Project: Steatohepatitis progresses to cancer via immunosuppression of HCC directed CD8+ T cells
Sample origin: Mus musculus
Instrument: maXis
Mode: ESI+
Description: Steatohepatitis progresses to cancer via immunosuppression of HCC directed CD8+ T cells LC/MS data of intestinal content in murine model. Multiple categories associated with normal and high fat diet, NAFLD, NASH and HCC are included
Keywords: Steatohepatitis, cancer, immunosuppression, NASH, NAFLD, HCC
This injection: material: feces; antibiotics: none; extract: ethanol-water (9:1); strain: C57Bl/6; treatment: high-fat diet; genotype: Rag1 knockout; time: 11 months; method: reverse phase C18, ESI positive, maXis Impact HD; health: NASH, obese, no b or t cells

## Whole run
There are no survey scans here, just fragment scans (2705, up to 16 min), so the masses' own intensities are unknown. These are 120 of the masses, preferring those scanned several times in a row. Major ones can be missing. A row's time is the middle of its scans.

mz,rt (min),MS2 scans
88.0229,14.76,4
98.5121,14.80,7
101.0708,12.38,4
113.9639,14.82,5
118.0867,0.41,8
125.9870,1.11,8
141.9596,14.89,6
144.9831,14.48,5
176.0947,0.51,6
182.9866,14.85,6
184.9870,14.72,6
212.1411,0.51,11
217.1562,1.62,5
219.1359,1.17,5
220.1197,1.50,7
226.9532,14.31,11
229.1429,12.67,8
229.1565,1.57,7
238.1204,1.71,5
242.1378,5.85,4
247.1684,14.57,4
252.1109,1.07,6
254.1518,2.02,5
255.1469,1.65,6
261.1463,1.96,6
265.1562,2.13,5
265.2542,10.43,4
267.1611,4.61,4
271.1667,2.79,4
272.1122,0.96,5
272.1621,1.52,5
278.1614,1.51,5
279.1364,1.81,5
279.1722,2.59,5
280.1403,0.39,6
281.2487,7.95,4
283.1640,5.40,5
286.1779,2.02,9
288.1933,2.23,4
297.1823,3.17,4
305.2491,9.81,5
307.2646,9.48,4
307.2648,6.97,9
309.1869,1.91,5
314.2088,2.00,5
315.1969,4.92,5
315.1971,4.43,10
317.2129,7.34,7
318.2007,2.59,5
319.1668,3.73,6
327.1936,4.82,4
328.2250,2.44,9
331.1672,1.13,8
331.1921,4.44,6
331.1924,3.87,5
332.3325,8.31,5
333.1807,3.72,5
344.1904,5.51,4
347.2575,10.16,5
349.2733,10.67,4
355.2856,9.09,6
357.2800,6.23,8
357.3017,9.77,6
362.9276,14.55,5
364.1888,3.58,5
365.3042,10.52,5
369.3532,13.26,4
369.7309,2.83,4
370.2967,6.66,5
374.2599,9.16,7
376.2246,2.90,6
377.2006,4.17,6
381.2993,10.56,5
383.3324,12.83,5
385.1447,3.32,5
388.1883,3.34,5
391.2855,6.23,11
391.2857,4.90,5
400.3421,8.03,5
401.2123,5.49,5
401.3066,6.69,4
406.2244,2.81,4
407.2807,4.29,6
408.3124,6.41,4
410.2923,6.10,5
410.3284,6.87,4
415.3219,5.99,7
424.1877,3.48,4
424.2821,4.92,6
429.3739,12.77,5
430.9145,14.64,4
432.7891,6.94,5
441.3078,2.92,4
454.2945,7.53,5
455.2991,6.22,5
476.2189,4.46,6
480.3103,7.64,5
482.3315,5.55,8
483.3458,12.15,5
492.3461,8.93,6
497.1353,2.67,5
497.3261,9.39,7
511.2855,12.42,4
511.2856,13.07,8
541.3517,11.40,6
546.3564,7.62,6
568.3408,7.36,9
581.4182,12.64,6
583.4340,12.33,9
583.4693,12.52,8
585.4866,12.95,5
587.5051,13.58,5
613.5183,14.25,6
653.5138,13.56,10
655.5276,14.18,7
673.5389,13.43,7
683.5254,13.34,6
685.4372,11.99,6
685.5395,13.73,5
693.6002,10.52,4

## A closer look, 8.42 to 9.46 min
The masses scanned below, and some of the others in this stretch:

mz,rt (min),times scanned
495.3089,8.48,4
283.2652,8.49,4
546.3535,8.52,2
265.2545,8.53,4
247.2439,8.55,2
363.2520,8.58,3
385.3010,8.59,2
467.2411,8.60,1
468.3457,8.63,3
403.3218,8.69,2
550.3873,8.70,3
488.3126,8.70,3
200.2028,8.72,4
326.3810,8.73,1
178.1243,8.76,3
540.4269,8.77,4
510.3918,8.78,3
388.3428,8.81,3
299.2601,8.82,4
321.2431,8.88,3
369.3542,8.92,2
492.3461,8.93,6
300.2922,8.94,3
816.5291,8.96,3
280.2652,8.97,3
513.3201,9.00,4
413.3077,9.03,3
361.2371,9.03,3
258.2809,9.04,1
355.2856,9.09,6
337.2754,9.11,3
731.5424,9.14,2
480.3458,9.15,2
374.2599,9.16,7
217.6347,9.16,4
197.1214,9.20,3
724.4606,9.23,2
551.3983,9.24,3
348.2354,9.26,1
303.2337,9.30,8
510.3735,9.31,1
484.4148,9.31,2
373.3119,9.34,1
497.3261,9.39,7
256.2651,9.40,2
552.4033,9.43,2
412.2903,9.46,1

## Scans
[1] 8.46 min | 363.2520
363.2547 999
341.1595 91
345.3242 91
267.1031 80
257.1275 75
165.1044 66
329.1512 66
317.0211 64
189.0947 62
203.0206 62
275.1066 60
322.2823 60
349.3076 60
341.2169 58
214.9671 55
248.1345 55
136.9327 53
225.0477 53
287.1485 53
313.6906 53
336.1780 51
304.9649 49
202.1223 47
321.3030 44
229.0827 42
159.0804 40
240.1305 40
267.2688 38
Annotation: Ion formula probably C20H36NaO4+. This scan alone may not settle the call.

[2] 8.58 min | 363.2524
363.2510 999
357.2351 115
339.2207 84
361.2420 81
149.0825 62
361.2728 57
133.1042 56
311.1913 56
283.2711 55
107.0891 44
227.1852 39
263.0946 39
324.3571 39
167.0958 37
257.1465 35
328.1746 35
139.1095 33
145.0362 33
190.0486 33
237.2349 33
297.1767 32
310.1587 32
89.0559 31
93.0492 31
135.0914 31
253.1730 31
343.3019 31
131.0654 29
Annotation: Ion formula probably C20H36NaO4+. This scan alone may not settle the call.

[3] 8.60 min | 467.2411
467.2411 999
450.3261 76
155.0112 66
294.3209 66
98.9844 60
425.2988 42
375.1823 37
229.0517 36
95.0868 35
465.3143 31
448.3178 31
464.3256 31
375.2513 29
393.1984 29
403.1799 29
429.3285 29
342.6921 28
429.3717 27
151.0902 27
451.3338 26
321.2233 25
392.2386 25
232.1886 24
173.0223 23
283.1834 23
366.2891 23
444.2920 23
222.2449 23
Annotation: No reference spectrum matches. No formula scored well. Small ions: 95.0868 C7H11+.

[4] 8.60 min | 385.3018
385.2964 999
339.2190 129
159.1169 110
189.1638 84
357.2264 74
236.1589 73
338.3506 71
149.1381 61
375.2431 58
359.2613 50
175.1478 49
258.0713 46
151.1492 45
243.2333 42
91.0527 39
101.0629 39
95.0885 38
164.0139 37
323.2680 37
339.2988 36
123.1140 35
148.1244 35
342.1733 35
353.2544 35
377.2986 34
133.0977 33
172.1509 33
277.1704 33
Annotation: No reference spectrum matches. No formula scored well. Mass differences fit CH2O2 to 339.2988. Small ions: 159.1169 C12H15+, 151.1492 C11H19+, 133.0977 C5H13N2O2+.

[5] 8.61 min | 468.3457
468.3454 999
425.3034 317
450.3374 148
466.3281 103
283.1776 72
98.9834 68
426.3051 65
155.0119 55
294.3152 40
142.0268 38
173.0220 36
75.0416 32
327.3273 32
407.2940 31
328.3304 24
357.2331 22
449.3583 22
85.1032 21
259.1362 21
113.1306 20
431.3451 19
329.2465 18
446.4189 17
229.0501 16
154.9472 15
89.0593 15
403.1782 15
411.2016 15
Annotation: Likely the lipid LPE O-18:0 (C23H50NO6P, [M+H]+). This scan alone may not settle the call.
Peak assignments: 142.0268 C2H9NO4P+ | 155.0119 C3H8O5P+ | 173.0220 C3H10O6P+ | 327.3273 C21H43O2+ | 407.2940 C21H44O5P+ (loss of C2H7NO) | 425.3034 C21H46O6P+ (loss of C2H5N) | 450.3374 C23H49NO5P+ (loss of H2O) | 468.3454 precursor

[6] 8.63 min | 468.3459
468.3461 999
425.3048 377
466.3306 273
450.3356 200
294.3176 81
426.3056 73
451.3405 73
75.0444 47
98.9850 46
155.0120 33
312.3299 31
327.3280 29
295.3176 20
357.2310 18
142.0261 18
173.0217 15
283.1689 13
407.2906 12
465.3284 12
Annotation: Likely the lipid LPE O-18:0 (C23H50NO6P, [M+H]+).
Peak assignments: 75.0444 C3H7O2+ | 98.9850 H4O4P+ | 155.0120 C3H8O5P+ | 173.0217 C3H10O6P+ | 294.3176 C20H40N+ | 327.3280 C21H43O2+ | 425.3048 C21H46O6P+ (loss of C2H5N) | 450.3356 C23H49NO5P+ (loss of H2O) | 468.3461 precursor

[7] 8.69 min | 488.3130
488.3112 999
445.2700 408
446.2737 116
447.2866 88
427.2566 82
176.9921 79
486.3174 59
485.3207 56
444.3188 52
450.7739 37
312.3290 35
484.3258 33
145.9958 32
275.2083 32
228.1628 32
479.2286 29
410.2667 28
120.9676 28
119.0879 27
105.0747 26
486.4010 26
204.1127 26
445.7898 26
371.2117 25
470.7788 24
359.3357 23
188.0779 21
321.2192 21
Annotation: Likely the lipid LPE O-18:1 (C23H48NO6P, [M+Na]+).
Peak assignments: 312.3290 C20H42NO+ | 445.2700 C21H43NaO6P+ (loss of C2H5N) | 447.2866 C21H45NaO6P+ (loss of C2H3N) | 488.3112 precursor

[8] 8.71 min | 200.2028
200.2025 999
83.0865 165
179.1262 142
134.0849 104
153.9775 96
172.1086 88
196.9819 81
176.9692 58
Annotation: Ion formula probably C12H26NO+. This scan alone may not settle the call.

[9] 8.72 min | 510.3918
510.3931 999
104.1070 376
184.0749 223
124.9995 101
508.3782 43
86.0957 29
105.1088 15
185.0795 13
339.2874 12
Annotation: Likely the lipid LPC O-18:0 (C26H56NO6P, [M+H]+).
Peak assignments: 104.1070 C5H14NO+ | 124.9995 C2H6O4P+ | 184.0749 C5H15NO4P+ | 510.3931 precursor

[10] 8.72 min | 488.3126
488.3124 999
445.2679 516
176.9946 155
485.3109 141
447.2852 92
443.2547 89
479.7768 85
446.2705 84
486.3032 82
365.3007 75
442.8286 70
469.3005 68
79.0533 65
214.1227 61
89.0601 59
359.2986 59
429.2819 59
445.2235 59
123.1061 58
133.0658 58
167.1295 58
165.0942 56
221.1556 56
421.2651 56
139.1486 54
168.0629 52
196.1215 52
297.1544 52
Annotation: Ion formula probably C23H48NNaO6P+.

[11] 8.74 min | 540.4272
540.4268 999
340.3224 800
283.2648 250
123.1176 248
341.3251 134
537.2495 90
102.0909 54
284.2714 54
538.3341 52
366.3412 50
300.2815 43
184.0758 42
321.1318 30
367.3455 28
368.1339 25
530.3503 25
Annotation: C31H58NO6+; most likely C31H57NO6 as [M+H]+. No structure assigned. Class: Fatty Acyls.
Peak assignments: 123.1176 C9H15+ | 184.0758 C12H10NO+ | 283.2648 C18H35O2+ | 340.3224 C21H42NO2+ | 540.4268 precursor
Chance of each structure for C31H57NO6 [M+H]+: CCCCCCCCCCCCCCCC(=O)OCCN1C(C)(C)CC(OC(=O)CCC(=O)O)CC1(C)C (in silico), p=0.23 | not listed, p=0.77

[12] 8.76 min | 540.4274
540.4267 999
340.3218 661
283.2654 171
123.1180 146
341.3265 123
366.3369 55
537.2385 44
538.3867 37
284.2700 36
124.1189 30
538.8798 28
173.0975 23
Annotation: C31H58NO6+; most likely C31H57NO6 as [M+H]+. No structure assigned.
Peak assignments: 123.1180 C9H15+ | 283.2654 C18H35O2+ | 340.3218 C21H42NO2+ | 366.3369 C23H44NO2+ | 540.4267 precursor
Chance of each structure for C31H57NO6 [M+H]+: CCCCCCCCCCCCCCCC(=O)OCCN1C(C)(C)CC(OC(=O)CCC(=O)O)CC1(C)C (in silico), p=0.23 | not listed, p=0.77

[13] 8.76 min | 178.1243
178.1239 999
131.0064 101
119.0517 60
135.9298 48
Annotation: Composition C11H16NO+; not identified further. This scan alone may not settle the call.

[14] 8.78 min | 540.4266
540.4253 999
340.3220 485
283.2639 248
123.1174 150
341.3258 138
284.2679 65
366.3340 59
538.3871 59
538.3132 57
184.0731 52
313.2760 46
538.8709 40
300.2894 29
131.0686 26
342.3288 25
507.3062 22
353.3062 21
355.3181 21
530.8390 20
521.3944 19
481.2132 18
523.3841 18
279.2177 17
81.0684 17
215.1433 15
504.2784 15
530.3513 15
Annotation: C31H58NO6+; most likely C31H57NO6 as [M+H]+. No structure assigned. Class: Fatty Acyls.
Peak assignments: 123.1174 C9H15+ | 283.2639 C18H35O2+ | 313.2760 C19H37O3+ | 340.3220 C21H42NO2+ | 353.3062 C22H41O3+ | 540.4253 precursor
Chance of each structure for C31H57NO6 [M+H]+: CCCCCCCCCCCCCCCC(=O)OCCN1C(C)(C)CC(OC(=O)CCC(=O)O)CC1(C)C (in silico), p=0.23 | not listed, p=0.77

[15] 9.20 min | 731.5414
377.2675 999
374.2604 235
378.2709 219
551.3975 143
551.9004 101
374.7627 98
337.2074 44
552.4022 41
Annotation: Composition C42H76NaO8+; not identified further.
Peak assignments: 377.2675 C21H38NaO4+

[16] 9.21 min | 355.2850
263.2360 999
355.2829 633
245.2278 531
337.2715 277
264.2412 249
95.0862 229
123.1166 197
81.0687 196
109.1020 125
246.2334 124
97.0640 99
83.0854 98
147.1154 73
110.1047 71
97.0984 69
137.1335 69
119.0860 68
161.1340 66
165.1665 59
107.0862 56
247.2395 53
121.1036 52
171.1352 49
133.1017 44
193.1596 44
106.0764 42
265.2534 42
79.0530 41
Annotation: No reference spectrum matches. No formula scored well. Small ions: 137.1335 C10H17+, 119.0860 C9H11+, 109.1020 C8H13+, 107.0862 C8H11+, 95.0862 C7H11+, 83.0854 C6H11+.

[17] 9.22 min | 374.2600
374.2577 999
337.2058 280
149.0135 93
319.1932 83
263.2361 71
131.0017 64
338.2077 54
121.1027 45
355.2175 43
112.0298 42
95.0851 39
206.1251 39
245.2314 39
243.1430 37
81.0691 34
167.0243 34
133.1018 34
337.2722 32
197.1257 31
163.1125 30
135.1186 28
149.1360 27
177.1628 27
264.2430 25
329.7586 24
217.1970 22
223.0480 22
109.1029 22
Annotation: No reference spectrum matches. No formula scored well. Small ions: 133.1018 C10H13+, 121.1027 C9H13+.

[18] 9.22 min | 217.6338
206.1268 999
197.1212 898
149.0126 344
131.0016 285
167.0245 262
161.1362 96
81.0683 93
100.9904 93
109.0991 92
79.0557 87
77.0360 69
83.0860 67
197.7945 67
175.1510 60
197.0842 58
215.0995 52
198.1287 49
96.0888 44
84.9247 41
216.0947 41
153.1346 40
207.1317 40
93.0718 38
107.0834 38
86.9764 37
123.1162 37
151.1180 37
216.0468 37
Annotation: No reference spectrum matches. No formula scored well.

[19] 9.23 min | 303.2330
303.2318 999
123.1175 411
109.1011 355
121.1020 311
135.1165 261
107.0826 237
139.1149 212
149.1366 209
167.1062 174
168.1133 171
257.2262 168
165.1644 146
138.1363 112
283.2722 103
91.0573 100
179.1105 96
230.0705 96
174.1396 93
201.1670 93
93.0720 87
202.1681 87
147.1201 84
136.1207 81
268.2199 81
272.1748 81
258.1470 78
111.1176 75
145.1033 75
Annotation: Composition C20H31O2+; not identified further.

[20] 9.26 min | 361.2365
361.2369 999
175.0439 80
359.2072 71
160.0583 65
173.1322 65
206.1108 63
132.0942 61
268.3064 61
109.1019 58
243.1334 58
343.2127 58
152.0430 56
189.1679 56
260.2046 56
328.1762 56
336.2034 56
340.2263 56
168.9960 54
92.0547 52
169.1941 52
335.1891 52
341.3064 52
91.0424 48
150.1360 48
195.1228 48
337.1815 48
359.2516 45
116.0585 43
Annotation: Ion formula probably C20H34NaO4+. This scan alone may not settle the call.

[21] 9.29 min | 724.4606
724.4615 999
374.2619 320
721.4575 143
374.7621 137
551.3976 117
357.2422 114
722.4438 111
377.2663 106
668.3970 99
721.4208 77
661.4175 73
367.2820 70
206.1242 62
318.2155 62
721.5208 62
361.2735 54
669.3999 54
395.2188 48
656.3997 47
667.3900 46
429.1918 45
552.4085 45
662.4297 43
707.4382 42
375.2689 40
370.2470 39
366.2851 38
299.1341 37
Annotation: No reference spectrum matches. No formula scored well. Mass differences fit NH3 to 707.4382, C4H8 to 668.3970, C5H8 to 656.3997.

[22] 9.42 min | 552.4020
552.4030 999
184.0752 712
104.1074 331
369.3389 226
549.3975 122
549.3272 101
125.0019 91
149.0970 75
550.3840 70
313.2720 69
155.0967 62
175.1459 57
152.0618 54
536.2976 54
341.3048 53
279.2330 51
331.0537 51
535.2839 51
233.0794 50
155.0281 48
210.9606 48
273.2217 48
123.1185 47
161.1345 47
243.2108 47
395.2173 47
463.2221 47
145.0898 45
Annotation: Fragments are those of a lysophosphatidylcholine. Mass fits LPC 20:0, C28H58NO7P, as [M+H]+.
Peak assignments: 104.1074 C5H14NO+ | 123.1185 C9H15+ | 149.0970 C10H13O+ | 184.0752 C5H15NO4P+ | 233.0794 C6H18O7P+ | 243.2108 C18H27+ | 273.2217 C19H29O+ | 279.2330 C18H31O2+ | 341.3048 C21H41O3+ | 369.3389 C23H45O3+ | 552.4030 precursor

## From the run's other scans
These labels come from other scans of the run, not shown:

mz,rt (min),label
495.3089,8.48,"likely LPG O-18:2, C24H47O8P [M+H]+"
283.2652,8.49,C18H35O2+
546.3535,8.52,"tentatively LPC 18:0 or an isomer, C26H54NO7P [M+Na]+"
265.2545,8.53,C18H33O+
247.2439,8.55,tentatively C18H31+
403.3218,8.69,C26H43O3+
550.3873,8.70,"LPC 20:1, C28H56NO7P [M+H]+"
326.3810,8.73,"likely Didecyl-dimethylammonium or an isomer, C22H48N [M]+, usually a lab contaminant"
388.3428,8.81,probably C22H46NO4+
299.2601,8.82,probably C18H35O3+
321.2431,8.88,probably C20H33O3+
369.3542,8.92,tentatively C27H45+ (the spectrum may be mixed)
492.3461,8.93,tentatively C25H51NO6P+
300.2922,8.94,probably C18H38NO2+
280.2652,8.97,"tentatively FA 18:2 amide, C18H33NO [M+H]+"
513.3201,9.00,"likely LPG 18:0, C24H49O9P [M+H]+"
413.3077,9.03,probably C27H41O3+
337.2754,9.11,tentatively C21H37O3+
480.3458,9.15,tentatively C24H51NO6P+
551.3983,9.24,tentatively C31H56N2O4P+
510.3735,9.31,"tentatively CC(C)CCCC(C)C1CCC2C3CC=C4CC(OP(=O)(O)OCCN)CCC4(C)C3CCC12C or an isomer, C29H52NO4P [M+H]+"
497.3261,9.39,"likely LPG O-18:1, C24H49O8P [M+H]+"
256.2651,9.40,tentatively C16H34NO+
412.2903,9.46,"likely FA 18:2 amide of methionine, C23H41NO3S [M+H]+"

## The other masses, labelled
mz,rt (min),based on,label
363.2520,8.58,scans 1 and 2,tentatively C20H36NaO4+
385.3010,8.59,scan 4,no label
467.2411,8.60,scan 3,no label
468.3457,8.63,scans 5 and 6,"likely LPE O-18:0, C23H50NO6P [M+H]+"
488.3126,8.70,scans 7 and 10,"likely LPE O-18:1, C23H48NO6P [M+Na]+"
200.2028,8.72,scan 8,tentatively C12H26NO+
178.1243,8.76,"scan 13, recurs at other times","probably C11H16NO+ (perhaps background, or a peak's tail)"
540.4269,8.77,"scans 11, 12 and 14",probably C31H57NO6 [M+H]+
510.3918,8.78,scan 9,"likely LPC O-18:0, C26H56NO6P [M+H]+"
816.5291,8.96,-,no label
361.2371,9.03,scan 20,tentatively C20H34NaO4+
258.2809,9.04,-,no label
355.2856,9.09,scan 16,no label
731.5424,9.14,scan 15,C42H76NaO8+
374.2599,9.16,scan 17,no label
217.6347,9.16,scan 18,no label
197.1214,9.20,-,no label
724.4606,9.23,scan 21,no label
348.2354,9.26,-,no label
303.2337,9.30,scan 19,probably C20H31O2+
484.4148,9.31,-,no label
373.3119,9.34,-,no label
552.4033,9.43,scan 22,"LPC 20:0, C28H58NO7P [M+H]+"